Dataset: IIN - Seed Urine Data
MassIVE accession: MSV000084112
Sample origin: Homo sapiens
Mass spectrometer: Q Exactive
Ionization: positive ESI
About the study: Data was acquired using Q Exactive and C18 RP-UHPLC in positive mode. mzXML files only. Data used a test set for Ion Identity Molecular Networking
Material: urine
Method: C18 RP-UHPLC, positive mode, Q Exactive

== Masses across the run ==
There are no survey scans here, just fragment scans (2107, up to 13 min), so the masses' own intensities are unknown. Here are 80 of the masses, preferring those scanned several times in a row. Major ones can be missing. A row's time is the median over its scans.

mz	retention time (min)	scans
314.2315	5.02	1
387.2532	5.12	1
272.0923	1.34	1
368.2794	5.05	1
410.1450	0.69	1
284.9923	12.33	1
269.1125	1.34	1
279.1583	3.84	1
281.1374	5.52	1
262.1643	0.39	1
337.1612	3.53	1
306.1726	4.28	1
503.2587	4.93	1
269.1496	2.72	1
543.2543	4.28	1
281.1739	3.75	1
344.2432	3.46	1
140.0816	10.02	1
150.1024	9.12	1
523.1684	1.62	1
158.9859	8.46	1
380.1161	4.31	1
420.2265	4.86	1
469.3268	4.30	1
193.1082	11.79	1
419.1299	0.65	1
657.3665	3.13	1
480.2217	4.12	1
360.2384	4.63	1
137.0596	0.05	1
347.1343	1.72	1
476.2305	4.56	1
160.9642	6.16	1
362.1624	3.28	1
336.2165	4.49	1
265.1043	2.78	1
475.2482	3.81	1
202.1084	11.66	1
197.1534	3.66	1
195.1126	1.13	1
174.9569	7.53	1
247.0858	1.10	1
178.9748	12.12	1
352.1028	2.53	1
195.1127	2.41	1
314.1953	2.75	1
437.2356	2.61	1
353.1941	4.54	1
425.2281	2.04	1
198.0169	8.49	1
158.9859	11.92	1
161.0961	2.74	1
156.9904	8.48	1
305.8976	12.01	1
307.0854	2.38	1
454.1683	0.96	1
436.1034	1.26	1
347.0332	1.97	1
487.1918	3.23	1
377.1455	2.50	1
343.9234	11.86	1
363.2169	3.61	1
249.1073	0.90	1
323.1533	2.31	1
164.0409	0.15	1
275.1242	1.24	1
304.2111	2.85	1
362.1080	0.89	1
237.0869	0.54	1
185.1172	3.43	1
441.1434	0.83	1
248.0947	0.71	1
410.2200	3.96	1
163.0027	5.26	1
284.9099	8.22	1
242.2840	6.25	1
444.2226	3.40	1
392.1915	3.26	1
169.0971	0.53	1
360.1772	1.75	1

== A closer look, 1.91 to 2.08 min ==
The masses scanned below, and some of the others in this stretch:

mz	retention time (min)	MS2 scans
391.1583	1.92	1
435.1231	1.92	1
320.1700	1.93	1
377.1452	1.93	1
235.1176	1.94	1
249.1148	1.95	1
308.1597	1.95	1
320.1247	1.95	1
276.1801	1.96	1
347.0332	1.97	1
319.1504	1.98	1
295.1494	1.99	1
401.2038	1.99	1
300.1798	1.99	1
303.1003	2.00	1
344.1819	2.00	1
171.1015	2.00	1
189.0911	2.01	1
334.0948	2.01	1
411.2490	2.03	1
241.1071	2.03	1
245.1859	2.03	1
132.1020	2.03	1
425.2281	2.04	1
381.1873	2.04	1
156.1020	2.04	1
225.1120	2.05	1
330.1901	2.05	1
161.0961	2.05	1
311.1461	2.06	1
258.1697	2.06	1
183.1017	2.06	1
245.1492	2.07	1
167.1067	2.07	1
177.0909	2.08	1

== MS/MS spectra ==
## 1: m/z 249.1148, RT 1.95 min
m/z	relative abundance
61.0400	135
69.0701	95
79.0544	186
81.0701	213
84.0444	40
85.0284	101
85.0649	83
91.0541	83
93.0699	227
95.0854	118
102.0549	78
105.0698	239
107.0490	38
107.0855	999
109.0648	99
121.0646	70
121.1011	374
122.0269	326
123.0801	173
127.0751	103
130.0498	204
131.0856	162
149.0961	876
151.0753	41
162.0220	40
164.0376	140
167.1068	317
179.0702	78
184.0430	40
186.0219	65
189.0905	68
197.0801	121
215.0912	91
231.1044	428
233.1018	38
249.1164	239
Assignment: Ranked ion formulas (unconfirmed): C11H21O4S+ 0.36. Losses from the precursor: H2O to 231.1044. Fragments with one fitting formula: 131.0856 C10H11+, 121.1011 C9H13+, 107.0855 C8H11+, 105.0698 C8H9+, 95.0854 C7H11+, 93.0699 C7H9+, 91.0541 C7H7+, 85.0649 C5H9O+, 85.0284 C4H5O2+, 81.0701 C6H9+, 79.0544 C6H7+, 69.0701 C5H9+.

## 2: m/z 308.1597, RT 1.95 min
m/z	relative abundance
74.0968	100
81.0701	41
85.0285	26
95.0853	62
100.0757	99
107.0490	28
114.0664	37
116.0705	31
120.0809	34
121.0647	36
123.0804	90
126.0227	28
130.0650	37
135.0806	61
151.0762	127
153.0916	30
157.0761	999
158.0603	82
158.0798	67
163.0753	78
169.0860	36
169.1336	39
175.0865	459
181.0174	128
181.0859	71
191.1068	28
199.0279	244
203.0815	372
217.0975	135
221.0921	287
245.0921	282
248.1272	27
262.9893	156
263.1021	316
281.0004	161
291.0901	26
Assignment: Ranked ion formulas (unconfirmed): C15H22N3O4+ 0.18. Losses from the precursor: C2H7N to 263.1021, C3H9NO2 to 217.0975. Fragments with one fitting formula: 157.0761 C10H9N2+, 135.0806 C9H11O+, 123.0804 C8H11O+, 100.0757 C5H10NO+, 95.0853 C7H11+, 74.0968 C4H12N+.

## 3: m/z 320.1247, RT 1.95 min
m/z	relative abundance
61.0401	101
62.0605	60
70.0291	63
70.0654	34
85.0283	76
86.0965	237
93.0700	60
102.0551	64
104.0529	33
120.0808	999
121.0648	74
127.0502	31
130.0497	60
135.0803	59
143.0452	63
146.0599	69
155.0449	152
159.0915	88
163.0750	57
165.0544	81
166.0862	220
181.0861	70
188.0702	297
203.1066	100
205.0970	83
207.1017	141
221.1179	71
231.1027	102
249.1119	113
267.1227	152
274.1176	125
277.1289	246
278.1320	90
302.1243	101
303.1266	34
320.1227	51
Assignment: Tentatively aspartyltryptophan, NC(CC(=O)O)C(=O)NC(Cc1c[nH]c2ccccc12)C(=O)O or a related isomer (C15H17N3O5, [M+H]+). Confidence 0.50.
Structure candidates for C15H17N3O5 [M+H]+, most likely first:
aspartyltryptophan, NC(CC(=O)O)C(=O)NC(Cc1c[nH]c2ccccc12)C(=O)O 0.19
other 0.81
Peak assignments:
320.1227 = precursor
274.1176 = C14H16N3O3+ loss of CH2O2
267.1227 = C12H17N3O4+•
249.1119 = C14H17O4+ loss of CHN3O
231.1027 = C14H15O3+ loss of CH3N3O2
221.1179 = C13H17O3+ loss of C2HN3O2
207.1017 = C12H15O3+ loss of C3H3N3O2
205.0970 = C11H13N2O2+ loss of C4H5NO3
203.1066 = C13H15O2+ loss of C2H3N3O3
188.0702 = C11H10NO2+ loss of C4H8N2O3
181.0861 = C10H13O3+ loss of C5H5N3O2
166.0862 = C9H12NO2+ loss of C6H6N2O3
165.0544 = C9H9O3+ loss of C6H9N3O2
163.0750 = C10H11O2+ loss of C5H7N3O3
159.0915 = C10H11N2+ loss of C5H7NO5
155.0449 = C6H7N2O3+ loss of C9H11NO2
146.0599 = C9H8NO+ loss of C6H10N2O4
143.0452 = C5H7N2O3+ loss of C10H11NO2
135.0803 = C9H11O+ loss of C6H7N3O4
130.0497 = C5H8NO3+ loss of C10H10N2O2
121.0648 = C8H9O+ loss of C7H9N3O4
120.0808 = C8H10N+
102.0551 = C4H8NO2+
93.0700 = C7H9+
86.0965 = C5H12N+
85.0283 = C4H5O2+
70.0291 = C3H4NO+
62.0605 = C2H8NO+

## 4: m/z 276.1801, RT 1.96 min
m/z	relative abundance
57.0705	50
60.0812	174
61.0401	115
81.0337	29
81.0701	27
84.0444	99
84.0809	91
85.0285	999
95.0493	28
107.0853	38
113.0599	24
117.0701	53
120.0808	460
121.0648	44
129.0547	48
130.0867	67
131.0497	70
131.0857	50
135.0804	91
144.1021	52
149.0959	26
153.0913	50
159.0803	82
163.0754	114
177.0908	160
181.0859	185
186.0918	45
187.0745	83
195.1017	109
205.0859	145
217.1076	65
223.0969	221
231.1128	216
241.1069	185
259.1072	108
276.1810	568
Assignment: Tentative composition C13H26NO5+. Confidence 0.63.
Peak assignments:
276.1810 = precursor
217.1076 = C10H17O5+ loss of C3H9N
195.1017 = C11H15O3+
181.0859 = C10H13O3+
177.0908 = C11H13O2+
163.0754 = C10H11O2+
159.0803 = C11H11O+
144.1021 = C7H14NO2+ loss of C6H12O3
135.0804 = C9H11O+
131.0857 = C10H11+
131.0497 = C9H7O+
130.0867 = C6H12NO2+ loss of C7H14O3
129.0547 = C6H9O3+ loss of C7H17NO2
121.0648 = C8H9O+
120.0808 = C8H10N+
117.0701 = C9H9+
85.0285 = C4H5O2+ loss of C9H21NO3
84.0809 = C5H10N+ loss of C8H16O5
84.0444 = C4H6NO+ loss of C9H20O4
60.0812 = C3H10N+
57.0705 = C4H9+

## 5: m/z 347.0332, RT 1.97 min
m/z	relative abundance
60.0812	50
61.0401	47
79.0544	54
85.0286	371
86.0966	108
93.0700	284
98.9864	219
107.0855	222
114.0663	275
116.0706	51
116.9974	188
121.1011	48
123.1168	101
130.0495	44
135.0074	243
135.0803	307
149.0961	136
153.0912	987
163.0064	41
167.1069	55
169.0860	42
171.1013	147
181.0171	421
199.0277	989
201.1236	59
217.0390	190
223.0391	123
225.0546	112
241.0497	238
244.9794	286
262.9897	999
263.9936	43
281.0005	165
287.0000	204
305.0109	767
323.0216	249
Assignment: Fragments with one fitting formula: 123.1168 C9H15+, 116.0706 C5H10NO2+, 107.0855 C8H11+, 93.0700 C7H9+, 86.0966 C5H12N+, 85.0286 C4H5O2+, 79.0544 C6H7+, 60.0812 C3H10N+. Possible markers: 85.0286 (the acylcarnitine marker).

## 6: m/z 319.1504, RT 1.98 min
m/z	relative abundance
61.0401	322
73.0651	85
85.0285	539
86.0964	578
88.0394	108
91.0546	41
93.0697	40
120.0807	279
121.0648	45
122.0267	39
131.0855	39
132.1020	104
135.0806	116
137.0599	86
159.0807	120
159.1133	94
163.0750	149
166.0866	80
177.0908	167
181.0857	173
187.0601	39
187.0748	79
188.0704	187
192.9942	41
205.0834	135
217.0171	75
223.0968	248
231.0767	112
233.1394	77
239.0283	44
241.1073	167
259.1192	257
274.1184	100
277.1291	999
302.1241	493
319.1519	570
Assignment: Tentative composition C13H23N2O7+. This spectrum alone may not be enough to confirm it. Confidence 0.58.
Peak assignments:
319.1519 = precursor
302.1241 = C13H20NO7+ loss of NH3
277.1291 = C12H21O7+ loss of CH2N2
241.1073 = C12H17O5+ loss of CH6N2O2
233.1394 = C11H21O5+ loss of C2H2N2O2
231.0767 = C12H11N2O3+
223.0968 = C12H15O4+
188.0704 = C11H10NO2+
187.0748 = C12H11O2+
181.0857 = C10H13O3+ loss of C3H10N2O4
177.0908 = C11H13O2+
166.0866 = C9H12NO2+ loss of C4H11NO5
163.0750 = C10H11O2+
159.1133 = C7H15N2O2+ loss of C6H8O5
159.0807 = C11H11O+
137.0599 = C8H9O2+ loss of C5H14N2O5
135.0806 = C9H11O+ loss of C4H12N2O6
132.1020 = C6H14NO2+ loss of C7H9NO5
121.0648 = C8H9O+ loss of C5H14N2O6
120.0807 = C8H10N+ loss of C5H13NO7
91.0546 = C7H7+
88.0394 = C3H6NO2+
86.0964 = C5H12N+
85.0285 = C4H5O2+
73.0651 = C4H9O+

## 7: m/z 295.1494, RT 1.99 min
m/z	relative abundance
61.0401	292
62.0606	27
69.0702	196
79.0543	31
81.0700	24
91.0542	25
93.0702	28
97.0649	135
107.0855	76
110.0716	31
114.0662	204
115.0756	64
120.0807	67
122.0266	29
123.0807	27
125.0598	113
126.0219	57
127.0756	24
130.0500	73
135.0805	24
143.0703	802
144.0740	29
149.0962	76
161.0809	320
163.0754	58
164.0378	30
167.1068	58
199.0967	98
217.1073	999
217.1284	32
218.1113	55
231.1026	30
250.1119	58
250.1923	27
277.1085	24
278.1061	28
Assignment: Tentative composition C11H23N2O7+. This spectrum alone may not be enough to confirm it. Confidence 0.78.
Peak assignments:
217.1073 = C10H17O5+ loss of CH6N2O2
199.0967 = C10H15O4+
167.1068 = C10H15O2+
163.0754 = C10H11O2+
161.0809 = C7H13O4+ loss of C4H10N2O3
149.0962 = C10H13O+
143.0703 = C7H11O3+ loss of C4H12N2O4
130.0500 = C5H8NO3+ loss of C6H15NO4
125.0598 = C7H9O2+
120.0807 = C8H10N+
115.0756 = C6H11O2+ loss of C5H12N2O5
107.0855 = C8H11+
97.0649 = C6H9O+ loss of C5H14N2O6
69.0702 = C5H9+

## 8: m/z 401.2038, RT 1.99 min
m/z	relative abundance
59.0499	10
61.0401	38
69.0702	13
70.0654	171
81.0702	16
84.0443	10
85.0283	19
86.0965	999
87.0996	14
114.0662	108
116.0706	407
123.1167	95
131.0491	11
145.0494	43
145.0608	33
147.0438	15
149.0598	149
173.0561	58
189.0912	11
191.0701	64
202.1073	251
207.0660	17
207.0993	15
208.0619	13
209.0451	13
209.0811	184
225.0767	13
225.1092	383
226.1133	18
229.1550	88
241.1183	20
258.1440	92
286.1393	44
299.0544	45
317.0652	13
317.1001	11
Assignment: Likely formula C17H28N4O7 ([M+H]+, ion C17H29N4O7+). Confidence 0.84.
Peak assignments:
286.1393 = C12H20N3O5+ loss of C5H9NO2
258.1440 = C11H20N3O4+ loss of C6H9NO3
229.1550 = C11H21N2O3+ loss of C6H8N2O4
225.1092 = C7H17N2O6+ loss of C10H12N2O
202.1073 = C9H16NO4+ loss of C8H13N3O3
191.0701 = C11H11O3+
173.0561 = C6H9N2O4+
149.0598 = C9H9O2+
145.0494 = C6H9O4+
123.1167 = C9H15+
116.0706 = C5H10NO2+
114.0662 = C4H8N3O+
86.0965 = C5H12N+
70.0654 = C4H8N+

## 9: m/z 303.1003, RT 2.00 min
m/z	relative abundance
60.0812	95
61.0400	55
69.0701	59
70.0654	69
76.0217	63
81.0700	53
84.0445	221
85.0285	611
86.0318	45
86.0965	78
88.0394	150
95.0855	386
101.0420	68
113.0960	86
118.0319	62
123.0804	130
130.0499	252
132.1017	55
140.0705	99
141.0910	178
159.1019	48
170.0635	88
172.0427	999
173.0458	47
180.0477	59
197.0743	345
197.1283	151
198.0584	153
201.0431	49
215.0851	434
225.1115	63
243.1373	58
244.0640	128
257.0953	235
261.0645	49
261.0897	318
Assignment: Likely formula C12H18N2O5S ([M+H]+, ion C12H19N2O5S+). Confidence 0.88.
Peak assignments:
261.0897 = C10H17N2O4S+ loss of C2H2O
257.0953 = C11H17N2O3S+ loss of CH2O2
244.0640 = C10H14NO4S+ loss of C2H5NO
225.1115 = C12H17O4+ loss of H2N2OS
215.0851 = C9H15N2O2S+ loss of C3H4O3
198.0584 = C9H12NO2S+ loss of C3H7NO3
197.1283 = C10H17N2O2+ loss of C2H2O3S
197.0743 = C9H13N2OS+ loss of C3H6O4
180.0477 = C9H10NOS+ loss of C3H9NO4
172.0427 = C7H10NO2S+ loss of C5H9NO3
170.0635 = C8H12NOS+ loss of C4H7NO4
159.1019 = C8H15O3+ loss of C4H4N2O2S
141.0910 = C8H13O2+ loss of C4H6N2O3S
140.0705 = C7H10NO2+ loss of C5H9NO3S
132.1017 = C6H14NO2+ loss of C6H5NO3S
130.0499 = C5H8NO3+ loss of C7H11NO2S
123.0804 = C8H11O+ loss of C4H8N2O4S
118.0319 = C4H8NOS+ loss of C8H11NO4
113.0960 = C7H13O+ loss of C5H6N2O4S
101.0420 = C5H9S+
95.0855 = C7H11+
88.0394 = C3H6NO2+
86.0965 = C5H12N+
85.0285 = C4H5O2+
84.0445 = C4H6NO+
81.0700 = C6H9+
76.0217 = C2H6NS+
70.0654 = C4H8N+
69.0701 = C5H9+
60.0812 = C3H10N+

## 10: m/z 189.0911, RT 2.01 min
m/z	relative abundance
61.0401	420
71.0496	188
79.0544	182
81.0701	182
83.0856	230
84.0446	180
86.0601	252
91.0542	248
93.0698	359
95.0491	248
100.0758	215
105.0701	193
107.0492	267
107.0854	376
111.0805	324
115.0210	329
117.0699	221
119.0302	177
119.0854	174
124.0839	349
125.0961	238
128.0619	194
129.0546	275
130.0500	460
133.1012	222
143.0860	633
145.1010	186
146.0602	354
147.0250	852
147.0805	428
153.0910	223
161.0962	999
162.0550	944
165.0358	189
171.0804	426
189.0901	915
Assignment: Tentative composition C12H13O2+. Confidence 0.87.
Structure candidates for C12H12O2 [M+H]+, most likely first:
2,2-dimethyl-2h-chromene-6-carbaldehyde, CC1(C)C=Cc2cc(C=O)ccc2O1 0.10
other 0.90
Peak assignments:
189.0901 = precursor
171.0804 = C12H11O+ loss of H2O
161.0962 = C11H13O+ loss of CO
147.0805 = C10H11O+ loss of C2H2O
145.1010 = C11H13+ loss of CO2
143.0860 = C11H11+ loss of CH2O2
133.1012 = C10H13+ loss of C2O2
128.0619 = C10H8+•
119.0854 = C9H11+ loss of C3H2O2
117.0699 = C9H9+ loss of C3H4O2
107.0854 = C8H11+ loss of C4H2O2
107.0492 = C7H7O+ loss of C5H6O
105.0701 = C8H9+ loss of C4H4O2
95.0491 = C6H7O+ loss of C6H6O
93.0698 = C7H9+ loss of C5H4O2
91.0542 = C7H7+ loss of C5H6O2
81.0701 = C6H9+ loss of C6H4O2
79.0544 = C6H7+ loss of C6H6O2
71.0496 = C4H7O+ loss of C8H6O

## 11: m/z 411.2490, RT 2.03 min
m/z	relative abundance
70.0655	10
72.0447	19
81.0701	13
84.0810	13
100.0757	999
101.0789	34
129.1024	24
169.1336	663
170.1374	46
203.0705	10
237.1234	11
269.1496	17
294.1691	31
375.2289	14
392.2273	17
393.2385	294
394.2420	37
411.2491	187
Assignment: Tentative composition C21H35N2O6+. Confidence 0.53.
Peak assignments:
411.2491 = precursor
393.2385 = C21H33N2O5+ loss of H2O
169.1336 = C9H17N2O+
100.0757 = C5H10NO+

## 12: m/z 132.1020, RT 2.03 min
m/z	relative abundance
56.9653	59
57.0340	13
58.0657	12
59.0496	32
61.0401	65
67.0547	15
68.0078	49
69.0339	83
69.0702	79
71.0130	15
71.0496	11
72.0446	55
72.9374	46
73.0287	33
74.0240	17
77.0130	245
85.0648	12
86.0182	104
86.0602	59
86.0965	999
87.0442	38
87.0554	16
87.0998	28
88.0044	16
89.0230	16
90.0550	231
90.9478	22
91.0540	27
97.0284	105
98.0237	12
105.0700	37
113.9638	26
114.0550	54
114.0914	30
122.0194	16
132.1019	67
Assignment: Likely formula C6H13NO2 ([M+H]+, ion C6H14NO2+). Confidence 0.90. Class: Carboxylic acids and derivatives.
Peak assignments:
132.1019 = precursor
90.0550 = C3H8NO2+ loss of C3H6
86.0965 = C5H12N+ loss of CH2O2
86.0602 = C4H8NO+ loss of C2H6O
72.0446 = C3H6NO+ loss of C3H8O
69.0702 = C5H9+ loss of CH5NO2
69.0339 = C4H5O+

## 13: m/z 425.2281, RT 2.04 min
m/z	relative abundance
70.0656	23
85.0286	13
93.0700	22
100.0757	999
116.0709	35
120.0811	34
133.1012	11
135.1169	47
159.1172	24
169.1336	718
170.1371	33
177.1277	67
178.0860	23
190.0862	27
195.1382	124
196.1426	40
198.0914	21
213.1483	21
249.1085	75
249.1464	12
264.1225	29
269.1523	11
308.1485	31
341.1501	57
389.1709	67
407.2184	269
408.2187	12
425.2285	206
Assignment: Ranked ion formulas (unconfirmed): C21H33N2O7+ 0.83. If right, neutral C21H32N2O7, [M+H]+. Assuming C21H33N2O7+: assigned product ions: 407.2184 C21H31N2O6+, 341.1501 C19H21N2O4+, 249.1085 C9H17N2O6+, 195.1382 C12H19O2+, 177.1277 C12H17O+, 169.1336 C9H17N2O+, 135.1169 C10H15+, 100.0757 C5H10NO+. Losses from the precursor: H2O to 407.2184.

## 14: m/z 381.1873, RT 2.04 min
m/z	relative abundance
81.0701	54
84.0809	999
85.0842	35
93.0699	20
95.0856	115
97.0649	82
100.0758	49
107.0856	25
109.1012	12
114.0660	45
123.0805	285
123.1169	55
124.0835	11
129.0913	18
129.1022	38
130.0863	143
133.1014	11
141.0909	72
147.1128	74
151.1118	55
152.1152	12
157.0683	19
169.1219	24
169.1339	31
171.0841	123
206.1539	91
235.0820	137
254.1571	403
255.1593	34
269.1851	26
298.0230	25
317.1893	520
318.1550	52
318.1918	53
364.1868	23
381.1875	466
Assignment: Ranked ion formulas (unconfirmed): C16H33N2O4S2+ 0.31. Fragments with one fitting formula: 151.1118 C10H15O+, 147.1128 C6H15N2O2+, 130.0863 C6H12NO2+, 123.1169 C9H15+, 123.0805 C8H11O+, 97.0649 C6H9O+, 95.0856 C7H11+, 84.0809 C5H10N+, 81.0701 C6H9+. Possible markers: 84.0809 (lysine or pipecolate immonium).

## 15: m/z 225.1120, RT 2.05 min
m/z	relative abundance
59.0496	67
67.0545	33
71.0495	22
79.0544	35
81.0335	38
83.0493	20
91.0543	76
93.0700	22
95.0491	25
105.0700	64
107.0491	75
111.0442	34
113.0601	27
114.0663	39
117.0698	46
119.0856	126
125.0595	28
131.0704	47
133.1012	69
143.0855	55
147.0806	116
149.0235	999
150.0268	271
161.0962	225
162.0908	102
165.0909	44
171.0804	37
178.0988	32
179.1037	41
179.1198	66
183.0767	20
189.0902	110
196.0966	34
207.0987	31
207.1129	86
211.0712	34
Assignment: Ion formula C12H17O4+; adduct and structure open. A better scan would help confirm this. Much of the strong signal is not assigned to this ion.

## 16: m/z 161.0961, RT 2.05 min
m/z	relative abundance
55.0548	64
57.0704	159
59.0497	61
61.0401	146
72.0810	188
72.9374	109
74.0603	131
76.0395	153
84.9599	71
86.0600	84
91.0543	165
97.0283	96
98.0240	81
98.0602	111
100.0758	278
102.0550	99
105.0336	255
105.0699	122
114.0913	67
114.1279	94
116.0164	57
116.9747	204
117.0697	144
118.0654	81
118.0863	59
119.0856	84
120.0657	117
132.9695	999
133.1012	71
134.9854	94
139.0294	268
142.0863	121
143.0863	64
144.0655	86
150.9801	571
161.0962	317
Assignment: Tentative composition C11H13O+. Much of the strong signal is not assigned to this ion.

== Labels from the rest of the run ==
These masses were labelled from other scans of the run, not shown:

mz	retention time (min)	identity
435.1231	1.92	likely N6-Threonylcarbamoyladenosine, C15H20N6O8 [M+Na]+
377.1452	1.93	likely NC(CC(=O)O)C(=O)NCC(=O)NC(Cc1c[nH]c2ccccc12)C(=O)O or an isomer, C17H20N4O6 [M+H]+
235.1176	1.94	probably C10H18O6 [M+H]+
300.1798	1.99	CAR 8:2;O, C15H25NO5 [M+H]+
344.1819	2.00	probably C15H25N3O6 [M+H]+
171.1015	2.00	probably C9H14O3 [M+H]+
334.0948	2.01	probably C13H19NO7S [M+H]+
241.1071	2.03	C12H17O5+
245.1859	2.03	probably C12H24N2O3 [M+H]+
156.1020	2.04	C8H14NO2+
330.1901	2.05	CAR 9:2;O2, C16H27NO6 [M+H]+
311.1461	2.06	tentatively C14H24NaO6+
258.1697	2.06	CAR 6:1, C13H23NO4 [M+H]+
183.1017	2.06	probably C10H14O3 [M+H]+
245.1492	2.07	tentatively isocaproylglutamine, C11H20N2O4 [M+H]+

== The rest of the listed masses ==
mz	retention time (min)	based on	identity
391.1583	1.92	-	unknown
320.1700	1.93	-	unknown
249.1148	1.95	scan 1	unknown
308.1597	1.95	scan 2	unknown
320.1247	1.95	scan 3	tentatively aspartyltryptophan or an isomer, C15H17N3O5 [M+H]+
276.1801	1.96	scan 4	tentatively C13H26NO5+
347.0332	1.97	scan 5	unknown
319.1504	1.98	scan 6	tentatively C13H23N2O7+
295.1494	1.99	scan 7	tentatively C11H23N2O7+
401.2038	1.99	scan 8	probably C17H28N4O7 [M+H]+
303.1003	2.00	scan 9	probably C12H18N2O5S [M+H]+
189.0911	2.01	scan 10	tentatively C12H13O2+
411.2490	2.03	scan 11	tentatively C21H35N2O6+
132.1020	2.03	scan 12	probably C6H13NO2 [M+H]+
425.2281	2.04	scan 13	unknown
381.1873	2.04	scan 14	unknown
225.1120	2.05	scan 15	probably C12H17O4+ (the spectrum may be mixed)
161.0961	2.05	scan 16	tentatively C11H13O+ (the spectrum may be mixed)
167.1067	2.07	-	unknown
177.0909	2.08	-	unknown